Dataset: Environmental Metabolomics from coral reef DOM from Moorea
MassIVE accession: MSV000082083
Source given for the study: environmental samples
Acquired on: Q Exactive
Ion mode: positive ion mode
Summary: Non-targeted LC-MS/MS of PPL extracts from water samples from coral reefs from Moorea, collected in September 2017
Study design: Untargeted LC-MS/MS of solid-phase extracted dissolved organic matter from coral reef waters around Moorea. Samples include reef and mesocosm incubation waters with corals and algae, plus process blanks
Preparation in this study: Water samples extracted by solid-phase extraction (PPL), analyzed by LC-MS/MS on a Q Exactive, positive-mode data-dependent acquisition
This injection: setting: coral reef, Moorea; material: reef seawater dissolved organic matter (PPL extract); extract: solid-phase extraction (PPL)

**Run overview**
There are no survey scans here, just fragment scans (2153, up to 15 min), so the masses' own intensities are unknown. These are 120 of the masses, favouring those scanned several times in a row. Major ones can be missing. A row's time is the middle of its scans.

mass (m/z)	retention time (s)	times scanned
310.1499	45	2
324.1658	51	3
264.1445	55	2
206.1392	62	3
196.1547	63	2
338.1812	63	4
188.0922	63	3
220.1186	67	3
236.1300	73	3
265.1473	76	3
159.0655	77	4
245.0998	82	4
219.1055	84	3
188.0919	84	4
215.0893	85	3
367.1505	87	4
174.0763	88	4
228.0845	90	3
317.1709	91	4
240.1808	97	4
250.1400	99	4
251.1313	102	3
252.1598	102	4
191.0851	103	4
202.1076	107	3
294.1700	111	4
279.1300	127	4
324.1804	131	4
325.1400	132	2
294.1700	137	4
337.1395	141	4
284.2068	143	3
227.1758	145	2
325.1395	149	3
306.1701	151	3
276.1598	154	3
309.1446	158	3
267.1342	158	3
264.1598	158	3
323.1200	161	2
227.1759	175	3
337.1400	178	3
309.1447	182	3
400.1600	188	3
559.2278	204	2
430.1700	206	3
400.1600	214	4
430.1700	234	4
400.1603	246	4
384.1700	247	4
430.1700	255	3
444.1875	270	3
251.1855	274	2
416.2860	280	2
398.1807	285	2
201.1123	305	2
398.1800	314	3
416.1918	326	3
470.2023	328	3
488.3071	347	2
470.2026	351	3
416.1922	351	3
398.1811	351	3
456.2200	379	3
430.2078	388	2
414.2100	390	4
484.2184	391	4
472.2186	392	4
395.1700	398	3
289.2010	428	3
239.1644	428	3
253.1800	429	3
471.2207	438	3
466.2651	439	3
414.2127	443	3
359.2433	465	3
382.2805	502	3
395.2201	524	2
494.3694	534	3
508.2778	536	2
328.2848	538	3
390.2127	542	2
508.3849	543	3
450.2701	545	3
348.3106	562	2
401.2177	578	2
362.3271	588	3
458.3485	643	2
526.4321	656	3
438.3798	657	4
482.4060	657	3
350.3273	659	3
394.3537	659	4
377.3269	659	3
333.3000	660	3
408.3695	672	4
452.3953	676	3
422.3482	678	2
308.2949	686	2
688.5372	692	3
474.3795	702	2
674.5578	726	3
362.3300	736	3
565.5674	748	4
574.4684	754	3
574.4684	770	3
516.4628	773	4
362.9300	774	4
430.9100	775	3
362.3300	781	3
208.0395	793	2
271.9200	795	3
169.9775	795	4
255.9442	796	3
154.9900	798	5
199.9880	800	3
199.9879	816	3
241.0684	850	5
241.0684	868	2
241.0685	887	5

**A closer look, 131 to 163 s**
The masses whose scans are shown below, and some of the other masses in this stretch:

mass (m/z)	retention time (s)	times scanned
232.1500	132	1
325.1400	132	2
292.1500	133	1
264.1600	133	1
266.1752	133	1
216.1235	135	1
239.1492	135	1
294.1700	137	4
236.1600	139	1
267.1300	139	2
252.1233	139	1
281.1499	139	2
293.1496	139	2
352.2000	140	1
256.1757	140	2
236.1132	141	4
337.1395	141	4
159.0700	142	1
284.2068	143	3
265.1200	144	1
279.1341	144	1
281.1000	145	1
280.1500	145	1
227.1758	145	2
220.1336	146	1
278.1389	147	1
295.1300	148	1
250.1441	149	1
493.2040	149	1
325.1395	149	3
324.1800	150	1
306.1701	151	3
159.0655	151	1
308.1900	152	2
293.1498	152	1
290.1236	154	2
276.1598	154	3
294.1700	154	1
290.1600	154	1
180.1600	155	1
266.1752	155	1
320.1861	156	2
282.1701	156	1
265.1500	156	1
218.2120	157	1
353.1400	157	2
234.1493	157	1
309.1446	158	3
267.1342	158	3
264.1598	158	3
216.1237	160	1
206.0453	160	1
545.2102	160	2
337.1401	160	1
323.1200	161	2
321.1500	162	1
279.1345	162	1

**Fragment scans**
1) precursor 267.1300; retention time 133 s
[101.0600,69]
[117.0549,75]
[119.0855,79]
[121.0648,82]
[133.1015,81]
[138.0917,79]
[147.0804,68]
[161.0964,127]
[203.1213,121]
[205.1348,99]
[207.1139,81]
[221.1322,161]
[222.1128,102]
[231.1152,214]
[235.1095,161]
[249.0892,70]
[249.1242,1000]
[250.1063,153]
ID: Probably not a sample metabolite as such: calcium adduct ion, CaC10H27O3S+.

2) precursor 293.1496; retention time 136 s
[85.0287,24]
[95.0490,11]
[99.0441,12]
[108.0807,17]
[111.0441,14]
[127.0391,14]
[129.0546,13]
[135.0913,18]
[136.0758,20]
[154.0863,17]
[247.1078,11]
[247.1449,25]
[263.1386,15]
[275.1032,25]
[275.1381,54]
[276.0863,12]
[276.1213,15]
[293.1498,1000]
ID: Ion formula C15H21N2O4+; adduct and structure open.
Assigned peaks: m/z 85.0287 C4H5O2+; m/z 95.0490 C6H7O+; m/z 99.0441 C5H7O2+; m/z 108.0807 C7H10N+; m/z 111.0441 C6H7O2+; m/z 127.0391 C6H7O3+; m/z 129.0546 C6H9O3+; m/z 135.0913 C8H11N2+; m/z 136.0758 C8H10NO+; m/z 154.0863 C8H12NO2+; m/z 247.1078 C13H15N2O3+ (C2H6O lost); m/z 247.1449 C14H19N2O2+ (CH2O2 lost); m/z 263.1386 C14H19N2O3+ (CH2O lost); m/z 293.1498 C15H21N2O4+ precursor

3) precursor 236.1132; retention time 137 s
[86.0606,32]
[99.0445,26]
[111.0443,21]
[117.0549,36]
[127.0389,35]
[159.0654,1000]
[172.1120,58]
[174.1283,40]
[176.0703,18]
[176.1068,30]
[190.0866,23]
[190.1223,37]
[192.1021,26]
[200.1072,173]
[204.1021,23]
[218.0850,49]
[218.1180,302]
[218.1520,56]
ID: Likely triacetin, CC(=O)OCC(COC(C)=O)OC(C)=O (C9H14O6, [M+NH4]+).
Candidates for C9H14O6 [M+NH4]+, with the chance of each: triacetin, CC(=O)OCC(COC(C)=O)OC(C)=O 81%; 1,1-diacetyloxypropan-2-yl acetate, CC(=O)OC(C)C(OC(C)=O)OC(C)=O 4%; not listed 15%
Assigned peaks: m/z 159.0654 C7H11O4+ (C2H7NO2 lost)

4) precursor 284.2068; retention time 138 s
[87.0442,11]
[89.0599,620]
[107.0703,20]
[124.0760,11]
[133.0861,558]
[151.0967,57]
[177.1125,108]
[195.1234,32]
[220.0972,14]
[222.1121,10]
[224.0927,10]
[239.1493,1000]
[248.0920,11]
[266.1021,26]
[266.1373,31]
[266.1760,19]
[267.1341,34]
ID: [M+NH4]+ of C12H26O6; best candidate, uncertain: 3,6,9,12,15-Pentaoxaheptadecan-1-ol, CCOCCOCCOCCOCCOCCO. Class: Organooxygen compounds.
Candidates for C12H26O6 [M+NH4]+, with the chance of each: 3,6,9,12,15-Pentaoxaheptadecan-1-ol, CCOCCOCCOCCOCCOCCO 54%; not listed 46%
Assigned peaks: m/z 89.0599 C4H9O2+; m/z 133.0861 C6H13O3+; m/z 151.0967 C6H15O4+; m/z 239.1493 C10H23O6+ (C2H7N lost)

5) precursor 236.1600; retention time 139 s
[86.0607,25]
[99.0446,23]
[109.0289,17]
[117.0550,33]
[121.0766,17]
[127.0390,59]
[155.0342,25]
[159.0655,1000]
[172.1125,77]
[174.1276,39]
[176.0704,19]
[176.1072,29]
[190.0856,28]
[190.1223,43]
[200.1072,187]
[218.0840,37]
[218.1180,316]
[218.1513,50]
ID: No formula scored well. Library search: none.

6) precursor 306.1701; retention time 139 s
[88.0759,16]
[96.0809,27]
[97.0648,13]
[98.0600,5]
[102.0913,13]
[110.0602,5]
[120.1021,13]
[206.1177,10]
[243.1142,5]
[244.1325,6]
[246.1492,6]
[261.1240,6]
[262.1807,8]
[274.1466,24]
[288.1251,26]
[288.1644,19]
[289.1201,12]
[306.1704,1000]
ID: Tentative composition C17H24NO4+.
Assigned peaks: m/z 88.0759 C4H10NO+; m/z 96.0809 C6H10N+; m/z 97.0648 C6H9O+; m/z 98.0600 C5H8NO+; m/z 102.0913 C5H12NO+; m/z 110.0602 C6H8NO+; m/z 120.1021 C5H14NO2+; m/z 206.1177 C12H16NO2+; m/z 246.1492 C15H20NO2+ (C2H4O2 lost); m/z 262.1807 C16H24NO2+ (CO2 lost); m/z 306.1704 C17H24NO4+ precursor

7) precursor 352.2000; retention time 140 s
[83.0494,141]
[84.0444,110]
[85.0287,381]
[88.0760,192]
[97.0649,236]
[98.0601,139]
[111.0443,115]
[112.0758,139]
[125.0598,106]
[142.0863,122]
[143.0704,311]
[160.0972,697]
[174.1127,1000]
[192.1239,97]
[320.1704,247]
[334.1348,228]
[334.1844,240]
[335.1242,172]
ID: Fragments with one fitting formula: 174.1127 C8H16NO3+, 160.0972 C7H14NO3+, 143.0704 C7H11O3+, 142.0863 C7H12NO2+, 125.0598 C7H9O2+, 112.0758 C6H10NO+, 111.0443 C6H7O2+, 98.0601 C5H8NO+, 97.0649 C6H9O+, 88.0760 C4H10NO+, 85.0287 C4H5O2+, 84.0444 C4H6NO+, 83.0494 C5H7O+. No formula scored well. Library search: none.

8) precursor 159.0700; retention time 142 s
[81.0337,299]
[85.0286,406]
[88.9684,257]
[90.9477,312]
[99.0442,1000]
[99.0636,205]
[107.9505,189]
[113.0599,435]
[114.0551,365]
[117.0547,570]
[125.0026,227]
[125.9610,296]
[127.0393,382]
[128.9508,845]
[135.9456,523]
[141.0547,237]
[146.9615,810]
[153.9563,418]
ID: Likely inorganic or metal-containing ion. A better scan would help confirm this.

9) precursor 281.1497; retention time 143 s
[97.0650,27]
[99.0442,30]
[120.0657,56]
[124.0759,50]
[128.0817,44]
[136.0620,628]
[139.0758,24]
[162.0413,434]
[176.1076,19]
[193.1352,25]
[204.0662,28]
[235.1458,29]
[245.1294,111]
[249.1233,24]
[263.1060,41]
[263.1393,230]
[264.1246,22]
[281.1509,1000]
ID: Tentative composition C14H21N2O4+.

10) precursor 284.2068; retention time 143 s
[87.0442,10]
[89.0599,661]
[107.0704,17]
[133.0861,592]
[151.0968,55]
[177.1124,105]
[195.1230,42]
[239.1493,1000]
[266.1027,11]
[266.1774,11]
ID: [M+NH4]+ of C12H26O6; best candidate, uncertain: 3,6,9,12,15-Pentaoxaheptadecan-1-ol, CCOCCOCCOCCOCCOCCO.
Candidates for C12H26O6 [M+NH4]+, with the chance of each: 3,6,9,12,15-Pentaoxaheptadecan-1-ol, CCOCCOCCOCCOCCOCCO 55%; not listed 45%
Assigned peaks: m/z 89.0599 C4H9O2+; m/z 133.0861 C6H13O3+; m/z 151.0968 C6H15O4+; m/z 195.1230 C8H19O5+ (C4H11NO lost); m/z 239.1493 C10H23O6+ (C2H7N lost)

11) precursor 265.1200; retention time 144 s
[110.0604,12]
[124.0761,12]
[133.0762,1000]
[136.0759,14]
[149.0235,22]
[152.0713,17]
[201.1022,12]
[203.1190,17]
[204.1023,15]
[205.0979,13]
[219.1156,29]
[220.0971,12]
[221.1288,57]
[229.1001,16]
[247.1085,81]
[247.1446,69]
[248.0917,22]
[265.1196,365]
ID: Fragments with one fitting formula: 133.0762 C8H9N2+. Ranked ion formulas (unconfirmed): C14H13N6+ 0.13. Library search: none.

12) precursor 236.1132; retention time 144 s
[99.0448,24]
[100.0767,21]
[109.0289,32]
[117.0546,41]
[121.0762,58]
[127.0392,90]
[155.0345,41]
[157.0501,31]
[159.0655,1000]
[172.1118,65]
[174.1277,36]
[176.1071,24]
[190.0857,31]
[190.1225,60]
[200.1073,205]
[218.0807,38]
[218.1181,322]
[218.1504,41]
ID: Likely triacetin, CC(=O)OCC(COC(C)=O)OC(C)=O (C9H14O6, [M+NH4]+).
Candidates for C9H14O6 [M+NH4]+, with the chance of each: triacetin, CC(=O)OCC(COC(C)=O)OC(C)=O 79%; 1,1-diacetyloxypropan-2-yl acetate, CC(=O)OC(C)C(OC(C)=O)OC(C)=O 4%; not listed 17%
Assigned peaks: m/z 117.0546 C5H9O3+; m/z 127.0392 C6H7O3+; m/z 155.0345 C7H7O4+; m/z 159.0655 C7H11O4+ (C2H7NO2 lost)

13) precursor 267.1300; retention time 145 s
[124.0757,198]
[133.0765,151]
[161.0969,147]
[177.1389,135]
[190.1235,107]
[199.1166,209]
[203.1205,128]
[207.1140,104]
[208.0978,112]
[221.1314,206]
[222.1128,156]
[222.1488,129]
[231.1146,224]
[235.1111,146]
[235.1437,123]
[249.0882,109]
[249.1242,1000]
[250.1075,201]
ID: Probably not a sample metabolite as such: calcium adduct ion, CaC10H27O3S+.

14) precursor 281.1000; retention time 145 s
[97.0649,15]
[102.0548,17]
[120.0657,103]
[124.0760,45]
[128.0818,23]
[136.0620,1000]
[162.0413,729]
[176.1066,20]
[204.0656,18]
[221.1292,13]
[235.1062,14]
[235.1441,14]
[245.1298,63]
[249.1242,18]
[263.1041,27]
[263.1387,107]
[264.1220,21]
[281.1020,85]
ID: [M+H]+ of C10H12N6O4; best candidate, uncertain: 3-hydroxy-2-(7H-purin-6-ylcarbamoylamino)butanoic acid, CC(O)C(NC(=O)Nc1ncnc2nc[nH]c12)C(=O)O.
Candidates for C10H12N6O4 [M+H]+, with the chance of each: 3-hydroxy-2-(7H-purin-6-ylcarbamoylamino)butanoic acid, CC(O)C(NC(=O)Nc1ncnc2nc[nH]c12)C(=O)O 65%; not listed 35%
Assigned peaks: m/z 120.0657 C4H10NO3+; m/z 124.0760 C7H10NO+; m/z 136.0620 C5H6N5+; m/z 162.0413 C6H4N5O+; m/z 281.1020 C10H13N6O4+ precursor

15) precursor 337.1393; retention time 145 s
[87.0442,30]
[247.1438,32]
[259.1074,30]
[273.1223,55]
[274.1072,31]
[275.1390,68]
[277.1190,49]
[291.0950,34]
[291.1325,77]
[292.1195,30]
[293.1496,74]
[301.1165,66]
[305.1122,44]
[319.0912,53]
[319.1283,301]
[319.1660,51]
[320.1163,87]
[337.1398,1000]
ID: C16H21N2O6+; most likely C16H20N2O6 as [M+H]+. No structure assigned.
Assigned peaks: m/z 87.0442 C4H7O2+; m/z 247.1438 C14H19N2O2+ (C2H2O4 lost); m/z 259.1074 C14H15N2O3+ (C2H6O3 lost); m/z 273.1223 C12H19NO6+•; m/z 274.1072 C15H16NO4+ (CH5NO2 lost); m/z 275.1390 C15H19N2O3+ (CH2O3 lost); m/z 277.1190 C14H17N2O4+ (C2H4O2 lost); m/z 292.1195 C15H18NO5+ (CH3NO lost); m/z 293.1496 C15H21N2O4+ (CO2 lost); m/z 319.1283 C16H19N2O5+ (H2O lost); m/z 337.1398 C16H21N2O6+ precursor

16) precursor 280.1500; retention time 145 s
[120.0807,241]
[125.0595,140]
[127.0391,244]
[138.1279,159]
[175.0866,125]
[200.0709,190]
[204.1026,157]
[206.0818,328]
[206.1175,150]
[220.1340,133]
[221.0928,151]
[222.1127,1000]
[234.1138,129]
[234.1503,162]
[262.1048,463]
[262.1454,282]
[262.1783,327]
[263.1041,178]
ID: Fragments with one fitting formula: 138.1279 C9H16N+. No formula scored well. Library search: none.

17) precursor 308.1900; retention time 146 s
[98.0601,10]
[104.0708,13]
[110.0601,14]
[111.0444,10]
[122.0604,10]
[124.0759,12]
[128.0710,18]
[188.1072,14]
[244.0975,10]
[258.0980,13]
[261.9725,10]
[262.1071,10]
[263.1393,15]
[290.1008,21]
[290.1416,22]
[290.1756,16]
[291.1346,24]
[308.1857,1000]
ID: Fragments with one fitting formula: 104.0708 C4H10NO2+, 98.0601 C5H8NO+. No formula scored well. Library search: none.

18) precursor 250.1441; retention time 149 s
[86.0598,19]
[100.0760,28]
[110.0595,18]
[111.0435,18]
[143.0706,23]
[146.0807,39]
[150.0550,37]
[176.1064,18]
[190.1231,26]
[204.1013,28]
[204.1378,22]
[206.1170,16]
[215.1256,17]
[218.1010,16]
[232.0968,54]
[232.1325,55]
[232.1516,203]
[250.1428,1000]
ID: Ion formula C14H20NO3+; adduct and structure open.

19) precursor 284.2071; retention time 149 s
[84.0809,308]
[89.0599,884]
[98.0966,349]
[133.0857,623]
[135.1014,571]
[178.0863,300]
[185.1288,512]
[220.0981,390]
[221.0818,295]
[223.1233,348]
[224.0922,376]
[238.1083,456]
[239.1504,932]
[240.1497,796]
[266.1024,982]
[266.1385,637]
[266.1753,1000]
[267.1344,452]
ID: Tentative composition C12H30NO6+.

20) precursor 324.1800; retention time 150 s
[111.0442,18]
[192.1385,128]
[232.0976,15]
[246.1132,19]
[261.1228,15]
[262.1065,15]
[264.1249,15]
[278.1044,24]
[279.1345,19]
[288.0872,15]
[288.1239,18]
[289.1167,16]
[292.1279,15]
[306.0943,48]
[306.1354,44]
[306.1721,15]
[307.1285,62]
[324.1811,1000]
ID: Tentative composition C17H26NO5+. This ion alone may not settle the call.

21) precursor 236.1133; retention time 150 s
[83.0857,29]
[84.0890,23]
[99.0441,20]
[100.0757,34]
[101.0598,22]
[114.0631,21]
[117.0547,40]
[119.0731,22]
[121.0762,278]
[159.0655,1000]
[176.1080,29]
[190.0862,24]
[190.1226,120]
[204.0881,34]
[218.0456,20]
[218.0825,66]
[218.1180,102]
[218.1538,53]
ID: Likely triacetin, CC(=O)OCC(COC(C)=O)OC(C)=O (C9H14O6, [M+NH4]+).
Candidates for C9H14O6 [M+NH4]+, with the chance of each: triacetin, CC(=O)OCC(COC(C)=O)OC(C)=O 78%; 1,1-diacetyloxypropan-2-yl acetate, CC(=O)OC(C)C(OC(C)=O)OC(C)=O 4%; not listed 18%
Assigned peaks: m/z 159.0655 C7H11O4+ (C2H7NO2 lost)

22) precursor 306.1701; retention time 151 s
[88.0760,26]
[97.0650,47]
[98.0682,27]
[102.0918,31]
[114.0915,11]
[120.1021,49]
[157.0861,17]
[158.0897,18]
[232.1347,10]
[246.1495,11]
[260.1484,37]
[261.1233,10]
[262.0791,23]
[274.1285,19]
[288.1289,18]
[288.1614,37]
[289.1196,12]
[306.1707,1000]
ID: Ion formula C17H24NO4+; adduct and structure open. A better scan would help confirm this.

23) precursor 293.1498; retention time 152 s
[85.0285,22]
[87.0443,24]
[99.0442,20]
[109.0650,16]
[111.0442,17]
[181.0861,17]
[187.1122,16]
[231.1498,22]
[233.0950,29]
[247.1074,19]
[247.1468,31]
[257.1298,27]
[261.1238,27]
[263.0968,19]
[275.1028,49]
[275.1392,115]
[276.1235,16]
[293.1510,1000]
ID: Ion formula C15H21N2O4+; adduct and structure open. A better scan would help confirm this.
Assigned peaks: m/z 85.0285 C4H5O2+; m/z 87.0443 C4H7O2+; m/z 99.0442 C5H7O2+; m/z 109.0650 C7H9O+; m/z 111.0442 C6H7O2+; m/z 181.0861 C10H13O3+; m/z 187.1122 C13H15O+; m/z 231.1498 C14H19N2O+ (CH2O3 lost); m/z 247.1074 C13H15N2O3+ (C2H6O lost); m/z 257.1298 C15H17N2O2+ (2 H2O lost); m/z 261.1238 C14H17N2O3+ (CH4O lost); m/z 275.1392 C15H19N2O3+ (H2O lost); m/z 276.1235 C15H18NO4+ (NH3 lost); m/z 293.1510 C15H21N2O4+ precursor

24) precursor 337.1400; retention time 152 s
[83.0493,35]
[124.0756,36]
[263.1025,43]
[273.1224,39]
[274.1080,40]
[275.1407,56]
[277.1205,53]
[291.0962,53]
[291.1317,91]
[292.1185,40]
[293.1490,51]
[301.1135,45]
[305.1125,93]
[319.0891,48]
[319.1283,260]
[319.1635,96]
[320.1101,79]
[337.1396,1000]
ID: C16H21N2O6+; most likely C16H20N2O6 as [M+H]+. No structure assigned.
Assigned peaks: m/z 83.0493 C5H7O+; m/z 124.0756 C7H10NO+; m/z 263.1025 C13H15N2O4+ (C3H6O2 lost); m/z 274.1080 C15H16NO4+ (CH5NO2 lost); m/z 292.1185 C15H18NO5+ (CH3NO lost); m/z 293.1490 C15H21N2O4+ (CO2 lost); m/z 305.1125 C15H17N2O5+ (CH4O lost); m/z 319.1283 C16H19N2O5+ (H2O lost); m/z 337.1396 C16H21N2O6+ precursor

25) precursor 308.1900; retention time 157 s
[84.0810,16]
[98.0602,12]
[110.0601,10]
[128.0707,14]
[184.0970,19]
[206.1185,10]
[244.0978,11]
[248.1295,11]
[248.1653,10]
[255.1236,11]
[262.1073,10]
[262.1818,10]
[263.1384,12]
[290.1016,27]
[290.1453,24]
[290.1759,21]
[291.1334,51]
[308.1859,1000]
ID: Fragments with one fitting formula: 98.0602 C5H8NO+, 84.0810 C5H10N+. Commonly read as 84.0810 (lysine or pipecolate immonium), though other structures fit. No formula scored well. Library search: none.

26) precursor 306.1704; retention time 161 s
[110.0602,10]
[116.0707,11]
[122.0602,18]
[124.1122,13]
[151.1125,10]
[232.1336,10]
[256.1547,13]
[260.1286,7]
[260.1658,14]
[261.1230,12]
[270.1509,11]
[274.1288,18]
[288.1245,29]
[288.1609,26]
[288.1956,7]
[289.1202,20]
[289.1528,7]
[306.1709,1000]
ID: C17H24NO4+; most likely C17H23NO4 as [M+H]+. No structure assigned.
Assigned peaks: m/z 110.0602 C6H8NO+; m/z 116.0707 C5H10NO2+; m/z 122.0602 C7H8NO+; m/z 124.1122 C8H14N+; m/z 151.1125 C10H15O+; m/z 232.1336 C14H18NO2+ (C3H6O2 lost); m/z 256.1547 C13H22NO4+ (C4H2 lost); m/z 260.1286 C15H18NO3+ (C2H6O lost); m/z 260.1658 C16H22NO2+ (CH2O2 lost); m/z 288.1609 C17H22NO3+ (H2O lost); m/z 306.1709 C17H24NO4+ precursor

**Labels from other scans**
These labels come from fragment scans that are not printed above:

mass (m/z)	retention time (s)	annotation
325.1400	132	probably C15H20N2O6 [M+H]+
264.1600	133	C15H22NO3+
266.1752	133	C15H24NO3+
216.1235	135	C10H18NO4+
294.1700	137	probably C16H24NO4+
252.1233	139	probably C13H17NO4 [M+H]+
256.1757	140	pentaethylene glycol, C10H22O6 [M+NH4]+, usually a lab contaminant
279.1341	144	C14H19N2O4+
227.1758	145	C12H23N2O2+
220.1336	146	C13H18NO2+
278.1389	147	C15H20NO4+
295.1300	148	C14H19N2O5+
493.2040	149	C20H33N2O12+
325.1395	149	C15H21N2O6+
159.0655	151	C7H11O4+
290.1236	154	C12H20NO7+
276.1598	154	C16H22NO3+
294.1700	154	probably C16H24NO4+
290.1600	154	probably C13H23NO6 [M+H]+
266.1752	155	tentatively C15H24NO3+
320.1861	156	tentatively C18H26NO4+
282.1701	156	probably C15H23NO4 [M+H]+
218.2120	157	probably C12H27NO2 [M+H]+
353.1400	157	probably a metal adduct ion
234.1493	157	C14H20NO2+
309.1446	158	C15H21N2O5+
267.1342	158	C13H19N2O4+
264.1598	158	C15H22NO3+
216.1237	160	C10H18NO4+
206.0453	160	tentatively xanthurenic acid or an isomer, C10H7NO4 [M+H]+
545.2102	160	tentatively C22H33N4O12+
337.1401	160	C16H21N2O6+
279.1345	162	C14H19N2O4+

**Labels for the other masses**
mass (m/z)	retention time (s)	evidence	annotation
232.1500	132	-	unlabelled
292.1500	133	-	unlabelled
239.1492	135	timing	probably [M+H]+ of the molecule that gives 256.1757 (pentaethylene glycol), usually a lab contaminant
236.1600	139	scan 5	unlabelled
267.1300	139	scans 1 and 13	probably a calcium adduct ion
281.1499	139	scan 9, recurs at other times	tentatively C14H21N2O4+ (perhaps background, or a peak's tail)
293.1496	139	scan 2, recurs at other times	C15H21N2O4+ (perhaps background, or a peak's tail)
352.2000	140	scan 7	unlabelled
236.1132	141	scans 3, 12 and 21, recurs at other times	likely triacetin, C9H14O6 [M+NH4]+ (perhaps background, or a peak's tail)
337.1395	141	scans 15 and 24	probably C16H20N2O6 [M+H]+
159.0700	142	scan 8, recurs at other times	probably an inorganic or metal-containing ion (perhaps background, or a peak's tail)
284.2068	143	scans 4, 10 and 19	tentatively 3,6,9,12,15-Pentaoxaheptadecan-1-ol, C12H26O6 [M+NH4]+, usually a lab contaminant
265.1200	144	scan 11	unlabelled
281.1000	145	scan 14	tentatively 3-hydroxy-2-(7H-purin-6-ylcarbamoylamino)butanoic acid, C10H12N6O4 [M+H]+
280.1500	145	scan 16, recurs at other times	unlabelled (perhaps background, or a peak's tail)
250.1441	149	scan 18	probably C14H20NO3+
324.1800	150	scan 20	tentatively C17H26NO5+
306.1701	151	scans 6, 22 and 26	probably C17H23NO4 [M+H]+
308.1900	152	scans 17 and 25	unlabelled
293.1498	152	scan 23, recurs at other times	probably C15H21N2O4+ (perhaps background, or a peak's tail)
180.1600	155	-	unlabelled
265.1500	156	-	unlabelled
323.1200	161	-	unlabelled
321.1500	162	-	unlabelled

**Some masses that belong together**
- At 140 s, 2 masses probably come from one molecule, pentaethylene glycol (C10H22O6), usually a lab contaminant: 256.1757 [M+NH4]+ and 239.1492 [M+H]+.